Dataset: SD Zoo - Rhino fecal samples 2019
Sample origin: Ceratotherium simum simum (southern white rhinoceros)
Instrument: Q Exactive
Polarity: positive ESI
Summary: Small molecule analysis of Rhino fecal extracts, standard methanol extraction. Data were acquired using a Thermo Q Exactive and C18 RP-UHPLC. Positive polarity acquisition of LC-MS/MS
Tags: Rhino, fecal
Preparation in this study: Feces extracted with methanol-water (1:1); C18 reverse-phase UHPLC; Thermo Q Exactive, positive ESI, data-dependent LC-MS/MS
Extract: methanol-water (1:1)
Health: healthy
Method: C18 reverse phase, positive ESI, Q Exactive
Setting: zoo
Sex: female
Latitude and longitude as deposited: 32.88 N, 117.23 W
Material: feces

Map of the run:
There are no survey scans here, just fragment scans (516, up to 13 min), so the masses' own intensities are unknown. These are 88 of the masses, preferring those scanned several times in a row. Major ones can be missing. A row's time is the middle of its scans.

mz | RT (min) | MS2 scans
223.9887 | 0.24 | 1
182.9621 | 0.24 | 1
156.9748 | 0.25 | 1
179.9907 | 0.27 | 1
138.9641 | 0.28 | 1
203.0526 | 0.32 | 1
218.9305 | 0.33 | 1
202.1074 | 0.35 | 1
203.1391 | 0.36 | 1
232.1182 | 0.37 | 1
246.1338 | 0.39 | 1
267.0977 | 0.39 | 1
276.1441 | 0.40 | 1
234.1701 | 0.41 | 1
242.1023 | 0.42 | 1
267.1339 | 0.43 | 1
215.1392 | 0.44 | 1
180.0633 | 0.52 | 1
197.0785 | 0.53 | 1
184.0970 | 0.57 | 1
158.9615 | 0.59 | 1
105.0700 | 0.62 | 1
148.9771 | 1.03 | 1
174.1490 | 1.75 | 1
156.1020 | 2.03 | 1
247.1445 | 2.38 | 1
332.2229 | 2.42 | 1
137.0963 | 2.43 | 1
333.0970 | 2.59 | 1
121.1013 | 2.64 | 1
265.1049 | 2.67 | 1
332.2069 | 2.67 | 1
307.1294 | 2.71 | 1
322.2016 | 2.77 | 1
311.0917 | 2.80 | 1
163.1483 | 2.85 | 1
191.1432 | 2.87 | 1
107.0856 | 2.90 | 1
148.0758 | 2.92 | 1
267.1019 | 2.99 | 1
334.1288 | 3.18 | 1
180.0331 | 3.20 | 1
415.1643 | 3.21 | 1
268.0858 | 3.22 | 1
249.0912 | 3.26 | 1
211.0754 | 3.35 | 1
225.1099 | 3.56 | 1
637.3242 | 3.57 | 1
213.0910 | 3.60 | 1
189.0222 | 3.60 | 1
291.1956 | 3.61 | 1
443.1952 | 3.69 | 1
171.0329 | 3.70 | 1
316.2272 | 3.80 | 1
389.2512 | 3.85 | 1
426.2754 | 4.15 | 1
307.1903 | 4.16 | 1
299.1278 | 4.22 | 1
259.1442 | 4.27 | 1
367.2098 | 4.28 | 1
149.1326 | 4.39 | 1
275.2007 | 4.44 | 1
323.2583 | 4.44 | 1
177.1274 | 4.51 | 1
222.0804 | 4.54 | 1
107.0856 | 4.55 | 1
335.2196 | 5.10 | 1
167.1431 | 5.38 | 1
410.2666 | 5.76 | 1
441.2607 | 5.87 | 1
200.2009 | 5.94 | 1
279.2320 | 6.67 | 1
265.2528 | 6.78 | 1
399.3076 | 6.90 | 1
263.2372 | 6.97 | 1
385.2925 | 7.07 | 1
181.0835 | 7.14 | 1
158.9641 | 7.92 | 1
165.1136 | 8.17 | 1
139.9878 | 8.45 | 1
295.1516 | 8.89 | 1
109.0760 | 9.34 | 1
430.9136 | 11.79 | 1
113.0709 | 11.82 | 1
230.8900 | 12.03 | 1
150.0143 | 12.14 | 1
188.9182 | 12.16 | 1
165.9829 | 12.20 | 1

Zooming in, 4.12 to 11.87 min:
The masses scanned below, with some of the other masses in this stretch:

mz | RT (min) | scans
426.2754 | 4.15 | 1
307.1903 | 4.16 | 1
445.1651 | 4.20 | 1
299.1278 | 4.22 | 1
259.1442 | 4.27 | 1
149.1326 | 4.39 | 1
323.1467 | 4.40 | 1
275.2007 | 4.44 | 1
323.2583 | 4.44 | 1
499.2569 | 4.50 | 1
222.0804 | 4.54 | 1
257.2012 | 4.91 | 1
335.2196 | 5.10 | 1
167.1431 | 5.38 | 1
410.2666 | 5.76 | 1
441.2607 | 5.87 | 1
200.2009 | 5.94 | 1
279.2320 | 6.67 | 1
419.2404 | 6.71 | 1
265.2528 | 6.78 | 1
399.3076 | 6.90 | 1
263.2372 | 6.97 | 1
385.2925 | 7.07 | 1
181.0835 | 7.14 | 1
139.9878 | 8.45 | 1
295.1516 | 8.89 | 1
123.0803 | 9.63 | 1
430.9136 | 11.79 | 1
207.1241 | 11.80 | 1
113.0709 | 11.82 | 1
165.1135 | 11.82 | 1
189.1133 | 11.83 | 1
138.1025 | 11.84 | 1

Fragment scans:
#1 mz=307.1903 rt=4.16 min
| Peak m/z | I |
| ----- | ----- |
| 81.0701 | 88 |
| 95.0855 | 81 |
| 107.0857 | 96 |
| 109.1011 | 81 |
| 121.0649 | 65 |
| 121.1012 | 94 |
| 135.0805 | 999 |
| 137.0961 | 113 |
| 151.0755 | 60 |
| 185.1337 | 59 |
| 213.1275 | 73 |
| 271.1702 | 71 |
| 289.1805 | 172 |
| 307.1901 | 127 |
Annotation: The ion is C18H27O4+.
Annotated peaks:
  m/z 81.0701 C6H9+
  m/z 95.0855 C7H11+
  m/z 107.0857 C8H11+
  m/z 109.1011 C8H13+
  m/z 121.0649 C8H9O+
  m/z 121.1012 C9H13+
  m/z 135.0805 C9H11O+
  m/z 137.0961 C9H13O+
  m/z 151.0755 C9H11O2+
  m/z 185.1337 C14H17+
  m/z 213.1275 C15H17O+
  m/z 271.1702 C18H23O2+ loss of 2 H2O
  m/z 289.1805 C18H25O3+ loss of H2O
  m/z 307.1901 C18H27O4+ (precursor)

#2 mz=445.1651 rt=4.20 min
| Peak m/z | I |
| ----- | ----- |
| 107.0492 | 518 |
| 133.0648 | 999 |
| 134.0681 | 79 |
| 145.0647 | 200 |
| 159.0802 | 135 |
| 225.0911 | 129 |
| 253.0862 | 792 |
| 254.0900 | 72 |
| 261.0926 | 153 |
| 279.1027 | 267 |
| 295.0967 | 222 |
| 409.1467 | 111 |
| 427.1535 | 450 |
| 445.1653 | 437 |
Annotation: C27H25O6+; most likely C27H24O6 as [M+H]+. No structure assigned.
Annotated peaks:
  m/z 107.0492 C7H7O+
  m/z 133.0648 C9H9O+
  m/z 145.0647 C10H9O+
  m/z 159.0802 C11H11O+
  m/z 225.0911 C15H13O2+
  m/z 253.0862 C16H13O3+
  m/z 279.1027 C18H15O3+
  m/z 295.0967 C18H15O4+
  m/z 427.1535 C27H23O5+ loss of H2O
  m/z 445.1653 C27H25O6+ (precursor)

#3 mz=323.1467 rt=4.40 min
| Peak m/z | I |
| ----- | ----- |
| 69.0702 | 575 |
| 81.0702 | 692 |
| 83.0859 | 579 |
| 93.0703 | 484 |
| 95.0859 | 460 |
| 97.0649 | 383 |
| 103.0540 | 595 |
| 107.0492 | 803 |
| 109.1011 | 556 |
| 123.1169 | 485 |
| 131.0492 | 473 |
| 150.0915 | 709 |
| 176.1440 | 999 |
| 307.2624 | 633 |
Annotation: Tentative composition C15H24NaO6+. The call may need more than this one scan.
Annotated peaks:
  m/z 69.0702 C5H9+
  m/z 81.0702 C6H9+
  m/z 83.0859 C6H11+
  m/z 93.0703 C7H9+
  m/z 95.0859 C7H11+
  m/z 97.0649 C6H9O+
  m/z 103.0540 C8H7+
  m/z 107.0492 C7H7O+
  m/z 109.1011 C8H13+
  m/z 123.1169 C9H15+
  m/z 131.0492 C9H7O+

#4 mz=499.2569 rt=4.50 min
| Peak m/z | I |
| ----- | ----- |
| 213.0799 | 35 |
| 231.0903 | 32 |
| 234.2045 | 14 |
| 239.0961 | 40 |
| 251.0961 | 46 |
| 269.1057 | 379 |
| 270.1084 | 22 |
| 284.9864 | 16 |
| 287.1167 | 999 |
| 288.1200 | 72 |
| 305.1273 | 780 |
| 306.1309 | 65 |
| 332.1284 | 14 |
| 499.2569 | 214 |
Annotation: Tentative composition C29H36N2NaO4+. This ion alone may not settle the call.
Annotated peaks:
  m/z 269.1057 C17H14N2Na+
  m/z 287.1167 C17H16N2NaO+
  m/z 305.1273 C17H18N2NaO2+
  m/z 499.2569 C29H36N2NaO4+ (precursor)

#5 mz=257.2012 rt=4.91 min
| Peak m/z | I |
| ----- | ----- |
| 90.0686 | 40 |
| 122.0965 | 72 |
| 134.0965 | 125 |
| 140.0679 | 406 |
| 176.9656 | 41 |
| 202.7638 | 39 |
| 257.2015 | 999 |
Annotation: By mass alone: 134.0965 C9H12N+, 122.0965 C8H12N+. No formula scored well. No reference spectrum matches.

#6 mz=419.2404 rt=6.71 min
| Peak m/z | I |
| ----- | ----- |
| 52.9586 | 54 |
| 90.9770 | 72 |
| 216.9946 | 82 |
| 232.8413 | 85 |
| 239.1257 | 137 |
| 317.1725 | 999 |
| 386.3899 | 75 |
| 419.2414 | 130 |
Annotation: Tentative composition C22H36NaO6+.
Annotated peaks:
  m/z 239.1257 C11H20NaO4+
  m/z 317.1725 C17H26NaO4+
  m/z 419.2414 C22H36NaO6+ (precursor)

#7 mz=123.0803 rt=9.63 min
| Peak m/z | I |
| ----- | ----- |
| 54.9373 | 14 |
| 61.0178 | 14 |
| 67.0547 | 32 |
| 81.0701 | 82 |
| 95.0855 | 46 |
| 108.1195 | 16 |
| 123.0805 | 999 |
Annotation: C8H11O+; most likely C8H10O as [M+H]+. No structure assigned.
Annotated peaks:
  m/z 67.0547 C5H7+ loss of C3H4O
  m/z 81.0701 C6H9+ loss of C2H2O
  m/z 95.0855 C7H11+ loss of CO
  m/z 123.0805 C8H11O+ (precursor)
Chance of each structure for C8H10O [M+H]+:
  0.18 4-Ethylphenol, CCc1ccc(O)cc1
  0.04 2-Phenylethanol, OCCc1ccccc1
  0.03 2-Ethylphenol, CCc1ccccc1O
  0.03 2-Methylbenzyl alcohol, Cc1ccccc1CO
  0.72 not listed

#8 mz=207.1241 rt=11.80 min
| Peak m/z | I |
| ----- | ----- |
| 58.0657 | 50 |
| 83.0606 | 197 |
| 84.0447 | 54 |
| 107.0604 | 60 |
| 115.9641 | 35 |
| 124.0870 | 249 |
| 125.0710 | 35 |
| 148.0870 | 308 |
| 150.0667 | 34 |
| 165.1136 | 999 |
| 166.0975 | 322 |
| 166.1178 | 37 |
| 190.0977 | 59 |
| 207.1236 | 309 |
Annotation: The ion is C10H15N4O+.
Annotated peaks:
  m/z 58.0657 C3H8N+
  m/z 83.0606 C4H7N2+
  m/z 84.0447 C4H6NO+
  m/z 107.0604 C6H7N2+
  m/z 124.0870 C6H10N3+ loss of C4H5NO
  m/z 148.0870 C8H10N3+ loss of C2H5NO
  m/z 165.1136 C8H13N4+ loss of C2H2O
  m/z 166.0975 C8H12N3O+ loss of C2H3N
  m/z 190.0977 C10H12N3O+ loss of NH3
  m/z 207.1236 C10H15N4O+ (precursor)

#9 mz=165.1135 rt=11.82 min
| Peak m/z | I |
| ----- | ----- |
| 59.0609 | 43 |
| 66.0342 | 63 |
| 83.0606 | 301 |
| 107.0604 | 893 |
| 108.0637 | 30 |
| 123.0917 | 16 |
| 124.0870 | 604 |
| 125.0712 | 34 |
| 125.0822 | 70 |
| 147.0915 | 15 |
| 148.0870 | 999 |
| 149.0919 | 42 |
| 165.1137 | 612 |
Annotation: The ion is C8H13N4+.
Annotated peaks:
  m/z 59.0609 C2H7N2+
  m/z 66.0342 C4H4N+ loss of C4H9N3
  m/z 83.0606 C4H7N2+ loss of C4H6N2
  m/z 107.0604 C6H7N2+ loss of C2H6N2
  m/z 124.0870 C6H10N3+ loss of C2H3N
  m/z 125.0822 C5H9N4+ loss of C3H4
  m/z 148.0870 C8H10N3+ loss of NH3
  m/z 165.1137 C8H13N4+ (precursor)

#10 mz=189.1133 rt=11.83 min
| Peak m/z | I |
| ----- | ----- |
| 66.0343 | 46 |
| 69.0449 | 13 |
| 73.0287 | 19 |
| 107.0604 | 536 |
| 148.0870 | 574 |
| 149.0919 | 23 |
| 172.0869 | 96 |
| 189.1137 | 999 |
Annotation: The ion is C10H13N4+.
Annotated peaks:
  m/z 66.0343 C4H4N+
  m/z 107.0604 C6H7N2+ loss of C4H6N2
  m/z 148.0870 C8H10N3+ loss of C2H3N
  m/z 172.0869 C10H10N3+ loss of NH3
  m/z 189.1137 C10H13N4+ (precursor)

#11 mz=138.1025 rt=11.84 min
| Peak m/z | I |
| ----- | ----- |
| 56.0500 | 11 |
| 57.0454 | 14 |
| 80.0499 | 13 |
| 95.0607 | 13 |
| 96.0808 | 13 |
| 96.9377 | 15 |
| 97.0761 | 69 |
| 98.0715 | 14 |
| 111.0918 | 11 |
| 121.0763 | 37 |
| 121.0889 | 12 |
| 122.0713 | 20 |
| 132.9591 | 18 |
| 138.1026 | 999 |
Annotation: The ion is C7H12N3+.
Annotated peaks:
  m/z 56.0500 C3H6N+ loss of C4H6N2
  m/z 57.0454 C2H5N2+ loss of C5H7N
  m/z 80.0499 C5H6N+ loss of C2H6N2
  m/z 95.0607 C5H7N2+ loss of C2H5N
  m/z 96.0808 C6H10N+ loss of CH2N2
  m/z 97.0761 C5H9N2+ loss of C2H3N
  m/z 98.0715 C4H8N3+ loss of C3H4
  m/z 111.0918 C6H11N2+ loss of HCN
  m/z 121.0763 C7H9N2+ loss of NH3
  m/z 122.0713 C6H8N3+ loss of CH4
  m/z 138.1026 C7H12N3+ (precursor)

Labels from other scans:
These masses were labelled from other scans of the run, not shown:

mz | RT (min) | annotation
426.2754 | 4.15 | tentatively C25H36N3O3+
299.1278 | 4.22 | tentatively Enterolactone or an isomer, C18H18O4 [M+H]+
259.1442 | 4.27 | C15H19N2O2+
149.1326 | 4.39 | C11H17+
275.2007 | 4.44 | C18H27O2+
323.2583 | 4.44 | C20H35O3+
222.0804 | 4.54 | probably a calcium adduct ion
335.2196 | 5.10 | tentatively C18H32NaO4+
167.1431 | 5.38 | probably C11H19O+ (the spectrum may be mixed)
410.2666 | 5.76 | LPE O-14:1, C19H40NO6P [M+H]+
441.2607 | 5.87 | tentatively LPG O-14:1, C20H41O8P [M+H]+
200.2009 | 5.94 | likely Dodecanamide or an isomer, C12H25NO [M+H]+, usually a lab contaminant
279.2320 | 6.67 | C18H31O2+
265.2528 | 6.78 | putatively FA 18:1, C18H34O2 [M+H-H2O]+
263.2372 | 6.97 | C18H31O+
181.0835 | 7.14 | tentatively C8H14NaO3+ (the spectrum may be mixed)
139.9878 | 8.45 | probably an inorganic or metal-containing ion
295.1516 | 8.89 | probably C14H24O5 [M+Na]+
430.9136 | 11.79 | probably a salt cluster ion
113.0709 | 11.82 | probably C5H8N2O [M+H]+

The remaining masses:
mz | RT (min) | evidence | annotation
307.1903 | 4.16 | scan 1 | C18H27O4+
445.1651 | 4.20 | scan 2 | probably C27H24O6 [M+H]+
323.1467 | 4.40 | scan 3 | tentatively C15H24NaO6+
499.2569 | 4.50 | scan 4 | tentatively C29H36N2NaO4+
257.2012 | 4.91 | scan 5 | unknown
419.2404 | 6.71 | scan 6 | tentatively C22H36NaO6+
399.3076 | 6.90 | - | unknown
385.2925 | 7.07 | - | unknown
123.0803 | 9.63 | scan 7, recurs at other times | probably C8H10O [M+H]+ (perhaps background, or a peak's tail)
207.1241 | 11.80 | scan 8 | C10H15N4O+
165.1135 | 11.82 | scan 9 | C8H13N4+
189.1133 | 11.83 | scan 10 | C10H13N4+
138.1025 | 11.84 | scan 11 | C7H12N3+